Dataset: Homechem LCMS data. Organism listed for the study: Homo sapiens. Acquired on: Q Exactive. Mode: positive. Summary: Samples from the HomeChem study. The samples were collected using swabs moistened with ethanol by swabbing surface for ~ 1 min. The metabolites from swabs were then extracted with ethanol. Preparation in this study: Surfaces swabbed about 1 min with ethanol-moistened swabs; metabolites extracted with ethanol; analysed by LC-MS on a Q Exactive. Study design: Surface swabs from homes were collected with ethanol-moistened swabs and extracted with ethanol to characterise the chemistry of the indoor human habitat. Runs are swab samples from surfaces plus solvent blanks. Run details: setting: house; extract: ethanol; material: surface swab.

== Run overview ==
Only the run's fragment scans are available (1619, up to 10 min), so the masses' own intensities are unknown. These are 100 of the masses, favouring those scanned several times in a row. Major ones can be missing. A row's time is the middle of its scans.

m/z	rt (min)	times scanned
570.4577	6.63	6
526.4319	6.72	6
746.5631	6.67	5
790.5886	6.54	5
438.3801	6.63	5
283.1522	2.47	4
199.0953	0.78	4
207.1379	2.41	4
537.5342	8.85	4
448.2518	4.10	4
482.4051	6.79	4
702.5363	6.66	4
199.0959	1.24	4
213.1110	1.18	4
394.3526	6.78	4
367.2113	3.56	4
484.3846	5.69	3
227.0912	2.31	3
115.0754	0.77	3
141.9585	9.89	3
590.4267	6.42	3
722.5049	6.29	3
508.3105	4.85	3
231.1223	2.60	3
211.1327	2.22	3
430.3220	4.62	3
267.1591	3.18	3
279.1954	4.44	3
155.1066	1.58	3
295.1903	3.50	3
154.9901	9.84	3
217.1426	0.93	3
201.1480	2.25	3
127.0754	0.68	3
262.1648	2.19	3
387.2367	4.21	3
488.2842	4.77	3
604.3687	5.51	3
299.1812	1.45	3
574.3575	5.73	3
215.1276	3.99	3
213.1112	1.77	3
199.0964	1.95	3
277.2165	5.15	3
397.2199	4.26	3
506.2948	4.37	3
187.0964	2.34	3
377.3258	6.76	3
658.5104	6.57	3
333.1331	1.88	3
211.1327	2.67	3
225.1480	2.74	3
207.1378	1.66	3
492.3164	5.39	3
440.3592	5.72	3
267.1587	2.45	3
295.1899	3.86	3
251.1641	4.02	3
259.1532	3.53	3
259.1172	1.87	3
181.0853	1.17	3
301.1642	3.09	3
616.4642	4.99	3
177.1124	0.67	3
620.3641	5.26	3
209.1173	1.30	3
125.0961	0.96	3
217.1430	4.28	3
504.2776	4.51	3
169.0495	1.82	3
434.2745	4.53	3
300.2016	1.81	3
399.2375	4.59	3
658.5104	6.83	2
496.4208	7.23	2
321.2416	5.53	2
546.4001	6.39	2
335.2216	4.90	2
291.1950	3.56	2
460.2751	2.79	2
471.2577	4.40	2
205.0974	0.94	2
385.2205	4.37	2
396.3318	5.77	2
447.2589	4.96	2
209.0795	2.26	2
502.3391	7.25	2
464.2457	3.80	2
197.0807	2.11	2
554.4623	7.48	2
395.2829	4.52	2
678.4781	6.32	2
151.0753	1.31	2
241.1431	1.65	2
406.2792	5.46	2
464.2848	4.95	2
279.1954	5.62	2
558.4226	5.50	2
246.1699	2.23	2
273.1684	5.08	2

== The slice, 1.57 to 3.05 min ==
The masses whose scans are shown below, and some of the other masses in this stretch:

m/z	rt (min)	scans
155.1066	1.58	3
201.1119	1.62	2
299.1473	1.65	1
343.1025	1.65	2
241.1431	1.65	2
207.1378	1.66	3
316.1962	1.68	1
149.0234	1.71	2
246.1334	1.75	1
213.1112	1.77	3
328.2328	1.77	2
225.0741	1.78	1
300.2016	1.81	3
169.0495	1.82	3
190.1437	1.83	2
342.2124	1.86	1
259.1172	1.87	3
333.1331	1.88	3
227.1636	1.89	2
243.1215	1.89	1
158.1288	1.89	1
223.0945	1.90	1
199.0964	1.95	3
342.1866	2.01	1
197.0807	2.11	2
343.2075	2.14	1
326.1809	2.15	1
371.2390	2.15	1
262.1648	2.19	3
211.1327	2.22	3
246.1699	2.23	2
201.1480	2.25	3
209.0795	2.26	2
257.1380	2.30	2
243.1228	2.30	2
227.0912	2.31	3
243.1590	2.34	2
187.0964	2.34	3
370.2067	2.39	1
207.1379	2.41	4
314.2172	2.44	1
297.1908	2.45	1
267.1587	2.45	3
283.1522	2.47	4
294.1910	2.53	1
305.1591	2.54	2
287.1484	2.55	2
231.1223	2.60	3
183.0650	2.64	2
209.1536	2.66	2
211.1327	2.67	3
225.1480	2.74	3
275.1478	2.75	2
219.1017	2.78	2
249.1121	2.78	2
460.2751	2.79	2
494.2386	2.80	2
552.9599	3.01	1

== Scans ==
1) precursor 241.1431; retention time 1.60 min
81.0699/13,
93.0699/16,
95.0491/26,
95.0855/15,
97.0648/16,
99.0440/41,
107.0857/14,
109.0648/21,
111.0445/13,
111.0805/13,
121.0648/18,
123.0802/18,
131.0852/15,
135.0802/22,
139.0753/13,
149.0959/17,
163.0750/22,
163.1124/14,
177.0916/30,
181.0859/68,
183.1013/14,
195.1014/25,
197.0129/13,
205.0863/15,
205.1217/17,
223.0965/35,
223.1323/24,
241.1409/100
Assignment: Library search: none. Formula: undetermined. Losses from the precursor: H2O to 223.1323, 2 H2O to 205.1217, C2H6O to 195.1014, C6H10O4 to 95.0855. Fragments with one fitting formula: 135.0802 C9H11O+, 123.0802 C8H11O+, 109.0648 C7H9O+, 99.0440 C5H7O2+, 95.0491 C6H7O+.

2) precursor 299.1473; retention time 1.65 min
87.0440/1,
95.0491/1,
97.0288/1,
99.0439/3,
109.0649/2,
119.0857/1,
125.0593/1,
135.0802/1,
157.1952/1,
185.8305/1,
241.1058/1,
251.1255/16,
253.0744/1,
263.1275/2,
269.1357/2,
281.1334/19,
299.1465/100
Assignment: Likely formula C13H24O6 ([M+Na]+, ion C13H24NaO6+).

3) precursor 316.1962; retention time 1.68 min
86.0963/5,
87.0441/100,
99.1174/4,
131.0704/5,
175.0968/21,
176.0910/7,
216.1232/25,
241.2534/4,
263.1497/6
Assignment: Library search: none. Formula: undetermined. Fragments with one fitting formula: 87.0441 C4H7O2+, 86.0963 C5H12N+.

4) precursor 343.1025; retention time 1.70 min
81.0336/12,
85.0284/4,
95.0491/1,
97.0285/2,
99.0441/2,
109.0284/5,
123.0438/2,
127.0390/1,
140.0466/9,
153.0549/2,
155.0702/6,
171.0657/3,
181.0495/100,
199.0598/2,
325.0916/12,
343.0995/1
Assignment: Assigned ions: 325.0916 C15H17O8+, 181.0495 C9H9O4+, 155.0702 C8H11O3+, 109.0284 C6H5O2+, 81.0336 C5H5O+. Tentatively COc1cc(C(=O)OCC2OC(O)C(O)C(O)C2O)cc(OC)c1O or a related isomer (C15H20O10, [M+H-H2O]+).

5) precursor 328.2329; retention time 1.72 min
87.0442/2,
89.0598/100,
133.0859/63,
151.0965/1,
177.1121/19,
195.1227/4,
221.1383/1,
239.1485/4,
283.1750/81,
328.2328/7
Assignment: Assigned ions: 283.1750 C12H27O7+, 177.1121 C8H17O4+, 133.0859 C6H13O3+, 89.0598 C4H9O2+. Tentatively CCOCCOCCOCCOCCOCCOCCO (C14H30O7, [M+NH4]+). Likely class: Organooxygen compounds.
Structure candidates for C14H30O7 [M+NH4]+, most likely first: CCOCCOCCOCCOCCOCCOCCO, p=0.63; other, p=0.37

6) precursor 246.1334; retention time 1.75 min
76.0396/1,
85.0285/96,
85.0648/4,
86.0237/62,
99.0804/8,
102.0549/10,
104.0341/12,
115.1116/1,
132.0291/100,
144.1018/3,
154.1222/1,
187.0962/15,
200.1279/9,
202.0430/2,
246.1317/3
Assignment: Assigned ions: 187.0962 C9H15O4+, 132.0291 C4H6NO4+, 104.0341 C3H6NO3+, 102.0549 C4H8NO2+, 86.0237 C3H4NO2+, 85.0285 C4H5O2+. Lipid: CAR 4:1;O (C11H19NO5, [M+H]+). Only the carbons, unsaturation and extra oxygens of the chain are known.

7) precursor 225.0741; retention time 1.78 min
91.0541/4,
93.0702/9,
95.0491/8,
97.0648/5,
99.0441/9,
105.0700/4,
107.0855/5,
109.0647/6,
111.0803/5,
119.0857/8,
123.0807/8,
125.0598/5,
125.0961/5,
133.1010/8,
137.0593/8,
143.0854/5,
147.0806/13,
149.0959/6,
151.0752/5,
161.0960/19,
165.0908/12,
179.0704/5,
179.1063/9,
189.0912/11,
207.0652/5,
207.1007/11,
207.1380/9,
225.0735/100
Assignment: Peaks explained: 99.0441 C5H7O2+, 93.0702 C7H9+. Tentative composition C9H14NaO5+.

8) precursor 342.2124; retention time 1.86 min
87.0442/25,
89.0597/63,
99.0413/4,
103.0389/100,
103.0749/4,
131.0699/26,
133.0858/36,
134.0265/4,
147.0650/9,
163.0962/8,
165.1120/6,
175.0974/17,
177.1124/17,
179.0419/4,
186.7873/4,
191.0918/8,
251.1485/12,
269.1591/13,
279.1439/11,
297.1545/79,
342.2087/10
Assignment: Tentatively CCOC(=O)COCCOCCOCCOCCOCCO or a related isomer (C14H28O8, [M+NH4]+).
Structure candidates for C14H28O8 [M+NH4]+, most likely first: CCOC(=O)COCCOCCOCCOCCOCCO, p=0.42; other, p=0.58

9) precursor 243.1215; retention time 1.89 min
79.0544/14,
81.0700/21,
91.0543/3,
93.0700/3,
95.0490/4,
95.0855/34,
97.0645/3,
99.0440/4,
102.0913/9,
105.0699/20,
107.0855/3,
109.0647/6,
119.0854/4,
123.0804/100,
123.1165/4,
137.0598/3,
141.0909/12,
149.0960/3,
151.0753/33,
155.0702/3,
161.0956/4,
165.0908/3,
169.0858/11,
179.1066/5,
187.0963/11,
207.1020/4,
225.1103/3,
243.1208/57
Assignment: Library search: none. Formula: undetermined. Fragments with one fitting formula: 123.0804 C8H11O+, 105.0699 C8H9+, 95.0855 C7H11+, 81.0700 C6H9+, 79.0544 C6H7+.

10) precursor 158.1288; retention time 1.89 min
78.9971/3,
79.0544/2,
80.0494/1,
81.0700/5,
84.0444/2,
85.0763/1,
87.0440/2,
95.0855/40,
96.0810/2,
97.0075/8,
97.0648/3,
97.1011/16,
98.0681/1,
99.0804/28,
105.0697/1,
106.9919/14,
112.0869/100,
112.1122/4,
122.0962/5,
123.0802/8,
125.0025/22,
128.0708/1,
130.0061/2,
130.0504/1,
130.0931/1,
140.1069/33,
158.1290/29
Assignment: Assigned product ions: 112.0869 C5H10N3+, 99.0804 C6H11O+, 81.0700 C6H9+. Tentative composition C7H16N3O+.

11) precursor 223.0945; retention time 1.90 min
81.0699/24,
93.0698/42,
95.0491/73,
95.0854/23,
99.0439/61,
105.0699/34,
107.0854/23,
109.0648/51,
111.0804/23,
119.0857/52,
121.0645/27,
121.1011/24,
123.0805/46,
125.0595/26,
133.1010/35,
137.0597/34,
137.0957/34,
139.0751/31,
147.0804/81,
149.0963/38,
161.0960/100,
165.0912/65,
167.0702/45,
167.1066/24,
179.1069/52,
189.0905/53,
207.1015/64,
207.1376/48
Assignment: Peaks explained: 147.0804 C10H11O+, 95.0491 C6H7O+. Likely formula C10H16O4 ([M+Na]+, ion C10H16NaO4+).

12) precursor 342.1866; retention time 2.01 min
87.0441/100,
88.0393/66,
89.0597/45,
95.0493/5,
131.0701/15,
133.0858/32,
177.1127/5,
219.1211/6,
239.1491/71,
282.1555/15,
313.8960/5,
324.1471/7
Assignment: Fragment formulas: 239.1491 C10H23O6+, 88.0393 C3H6NO2+, 87.0441 C4H7O2+. Tentative composition C12H28N3O8+.

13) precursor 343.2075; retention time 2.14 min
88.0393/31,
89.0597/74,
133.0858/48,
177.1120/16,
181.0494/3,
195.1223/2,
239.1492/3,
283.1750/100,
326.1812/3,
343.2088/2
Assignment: Fragments: 283.1750 C12H27O7+, 177.1120 C8H17O4+, 133.0858 C6H13O3+, 89.0597 C4H9O2+, 88.0393 C3H6NO2+. Tentatively NC(=O)OCCOCCOCCOCCOCCOCCO (C13H27NO8, [M+NH4]+). Likely class: Carboxylic acids and derivatives.
Structure candidates for C13H27NO8 [M+NH4]+, most likely first: NC(=O)OCCOCCOCCOCCOCCOCCO, p=0.62; other, p=0.38

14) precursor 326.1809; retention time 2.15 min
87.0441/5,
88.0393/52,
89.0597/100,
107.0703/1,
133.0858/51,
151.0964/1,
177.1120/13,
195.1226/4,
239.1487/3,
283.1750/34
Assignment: Comes out with scan 13, and together they fit one molecule, C13H27NO8, as [M+NH4]+ there and [M+H]+ here. The ion is then C13H28NO8+.

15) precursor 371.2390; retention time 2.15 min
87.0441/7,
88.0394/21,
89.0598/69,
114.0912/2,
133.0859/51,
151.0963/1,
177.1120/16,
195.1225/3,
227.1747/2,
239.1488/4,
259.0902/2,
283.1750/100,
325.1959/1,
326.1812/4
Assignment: Assigned ions: 283.1750 C12H27O7+, 177.1120 C8H17O4+, 133.0859 C6H13O3+, 89.0598 C4H9O2+, 88.0394 C3H6NO2+, 87.0441 C4H7O2+. Likely formula C15H31NO8 ([M+NH4]+, ion C15H35N2O8+).
Structure candidates for C15H31NO8 [M+NH4]+, most likely first: CC(N)C(=O)OCCOCCOCCOCCOCCOCCO (in silico), p=0.07; CCNC(=O)OCCOCCOCCOCCOCCOCCO (in silico), p=0.06; other, p=0.87

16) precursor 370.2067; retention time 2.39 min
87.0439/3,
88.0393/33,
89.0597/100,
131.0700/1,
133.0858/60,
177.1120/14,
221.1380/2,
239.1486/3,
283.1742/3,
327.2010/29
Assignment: Fragments: 327.2010 C14H31O8+, 177.1120 C8H17O4+, 133.0858 C6H13O3+, 89.0597 C4H9O2+, 88.0393 C3H6NO2+. Tentative composition C15H32NO9+.

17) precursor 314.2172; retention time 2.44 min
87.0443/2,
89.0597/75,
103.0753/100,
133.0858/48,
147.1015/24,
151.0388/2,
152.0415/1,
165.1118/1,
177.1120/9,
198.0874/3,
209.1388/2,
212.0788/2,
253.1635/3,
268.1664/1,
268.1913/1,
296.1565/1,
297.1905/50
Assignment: Fragment formulas: 297.1905 C13H29O7+, 133.0858 C6H13O3+, 103.0753 C5H11O2+, 89.0597 C4H9O2+. [M+NH4]+ of C13H28O7, probably hexaethylene glycol monomethyl ether, COCCOCCOCCOCCOCCOCCO. Likely class: Organooxygen compounds.
Structure candidates for C13H28O7 [M+NH4]+, most likely first: hexaethylene glycol monomethyl ether, COCCOCCOCCOCCOCCOCCO, p=0.80; other, p=0.20

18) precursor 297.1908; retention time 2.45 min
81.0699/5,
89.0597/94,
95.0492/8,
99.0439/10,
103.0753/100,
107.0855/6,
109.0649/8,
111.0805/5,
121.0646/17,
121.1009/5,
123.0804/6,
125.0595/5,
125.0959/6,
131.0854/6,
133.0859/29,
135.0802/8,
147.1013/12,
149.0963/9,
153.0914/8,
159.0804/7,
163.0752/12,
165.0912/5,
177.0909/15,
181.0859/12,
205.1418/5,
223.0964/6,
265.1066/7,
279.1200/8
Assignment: Elutes with scan 17, and together they fit one molecule, C13H28O7, as [M+NH4]+ there and [M+H]+ here. That would make the ion C13H29O7+.
Structure candidates for C13H28O7 [M+H]+, most likely first: hexaethylene glycol monomethyl ether, COCCOCCOCCOCCOCCOCCO, p=0.46; other, p=0.54

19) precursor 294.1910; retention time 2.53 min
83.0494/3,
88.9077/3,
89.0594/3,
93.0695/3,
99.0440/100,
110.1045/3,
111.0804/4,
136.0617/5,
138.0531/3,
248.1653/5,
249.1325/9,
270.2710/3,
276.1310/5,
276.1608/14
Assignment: Fragments: 249.1325 C11H21O6+, 99.0440 C5H7O2+. Tentative composition C13H28NO6+.

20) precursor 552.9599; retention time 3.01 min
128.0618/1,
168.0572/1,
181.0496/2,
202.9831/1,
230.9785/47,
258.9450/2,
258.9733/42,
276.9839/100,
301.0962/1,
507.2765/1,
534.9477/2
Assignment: Likely inorganic or metal-containing ion.

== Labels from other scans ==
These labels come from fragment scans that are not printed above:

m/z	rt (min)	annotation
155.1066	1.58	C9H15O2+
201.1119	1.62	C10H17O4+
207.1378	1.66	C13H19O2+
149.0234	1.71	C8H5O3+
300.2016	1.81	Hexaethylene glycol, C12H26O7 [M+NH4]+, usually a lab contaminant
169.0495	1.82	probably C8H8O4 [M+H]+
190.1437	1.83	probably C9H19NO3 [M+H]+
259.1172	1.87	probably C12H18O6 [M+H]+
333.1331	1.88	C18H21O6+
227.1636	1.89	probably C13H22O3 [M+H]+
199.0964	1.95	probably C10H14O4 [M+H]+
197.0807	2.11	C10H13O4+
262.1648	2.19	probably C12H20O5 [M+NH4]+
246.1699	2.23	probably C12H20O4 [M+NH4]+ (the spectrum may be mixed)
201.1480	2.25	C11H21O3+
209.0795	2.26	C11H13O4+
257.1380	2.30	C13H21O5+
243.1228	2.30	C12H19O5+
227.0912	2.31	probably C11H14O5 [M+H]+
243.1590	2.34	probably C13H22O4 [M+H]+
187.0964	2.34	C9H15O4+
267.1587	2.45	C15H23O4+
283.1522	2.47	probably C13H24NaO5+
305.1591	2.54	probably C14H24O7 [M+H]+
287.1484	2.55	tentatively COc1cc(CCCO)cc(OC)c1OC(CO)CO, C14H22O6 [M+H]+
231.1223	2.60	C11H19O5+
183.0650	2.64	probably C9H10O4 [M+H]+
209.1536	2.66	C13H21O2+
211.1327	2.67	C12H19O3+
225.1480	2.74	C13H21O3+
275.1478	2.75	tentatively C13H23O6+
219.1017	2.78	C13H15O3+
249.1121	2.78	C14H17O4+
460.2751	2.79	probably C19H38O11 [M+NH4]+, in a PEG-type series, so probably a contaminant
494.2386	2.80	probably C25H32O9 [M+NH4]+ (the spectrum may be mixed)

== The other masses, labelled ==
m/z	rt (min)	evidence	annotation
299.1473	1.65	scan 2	probably C13H24O6 [M+Na]+
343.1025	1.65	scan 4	tentatively COc1cc(C(=O)OCC2OC(O)C(O)C(O)C2O)cc(OC)c1O or an isomer, C15H20O10 [M+H-H2O]+
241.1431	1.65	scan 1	unlabelled
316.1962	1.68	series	likely an ethoxylated polymer, in a series with steps of C2H4O
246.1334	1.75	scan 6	CAR 4:1;O, C11H19NO5 [M+H]+
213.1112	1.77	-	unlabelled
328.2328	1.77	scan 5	tentatively CCOCCOCCOCCOCCOCCOCCO, C14H30O7 [M+NH4]+, usually a lab contaminant
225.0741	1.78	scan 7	tentatively C9H14NaO5+
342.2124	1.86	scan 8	tentatively CCOC(=O)COCCOCCOCCOCCOCCO or an isomer, C14H28O8 [M+NH4]+, usually a lab contaminant
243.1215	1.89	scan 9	unlabelled
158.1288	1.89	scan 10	tentatively C7H16N3O+
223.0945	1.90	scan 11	probably C10H16O4 [M+Na]+
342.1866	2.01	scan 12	tentatively C12H28N3O8+
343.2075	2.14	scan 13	tentatively NC(=O)OCCOCCOCCOCCOCCOCCO, C13H27NO8 [M+NH4]+, usually a lab contaminant
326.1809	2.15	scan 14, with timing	probably [M+H]+ of the molecule that gives 343.2075 (tentatively NC(=O)OCCOCCOCCOCCOCCOCCO), usually a lab contaminant
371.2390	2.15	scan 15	probably C15H31NO8 [M+NH4]+
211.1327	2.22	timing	probably [M+H-H2O]+ of the molecule that gives 246.1699 (C12H20O4)
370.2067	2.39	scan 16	tentatively C15H32NO9+
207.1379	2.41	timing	probably [M+H-2H2O]+ of the molecule that gives 243.1590 (C13H22O4)
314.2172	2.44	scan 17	likely hexaethylene glycol monomethyl ether, C13H28O7 [M+NH4]+, usually a lab contaminant
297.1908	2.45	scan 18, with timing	probably [M+H]+ of the molecule that gives 314.2172 (likely hexaethylene glycol monomethyl ether), usually a lab contaminant
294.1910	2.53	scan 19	tentatively C13H28NO6+
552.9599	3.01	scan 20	probably an inorganic or metal-containing ion

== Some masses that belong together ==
- At 2.14 min, 2 masses probably come from one molecule, tentatively NC(=O)OCCOCCOCCOCCOCCOCCO (C13H27NO8), usually a lab contaminant: 343.2075 [M+NH4]+ and 326.1809 [M+H]+.
- At 2.23 min, 2 masses probably come from one molecule, C12H20O4: 246.1699 [M+NH4]+ and 211.1327 [M+H-H2O]+.
- At 2.34 min, 2 masses probably come from one molecule, C13H22O4: 243.1590 [M+H]+ and 207.1379 [M+H-2H2O]+.
- At 2.44 min, 2 masses probably come from one molecule, likely hexaethylene glycol monomethyl ether (C13H28O7), usually a lab contaminant: 314.2172 [M+NH4]+ and 297.1908 [M+H]+.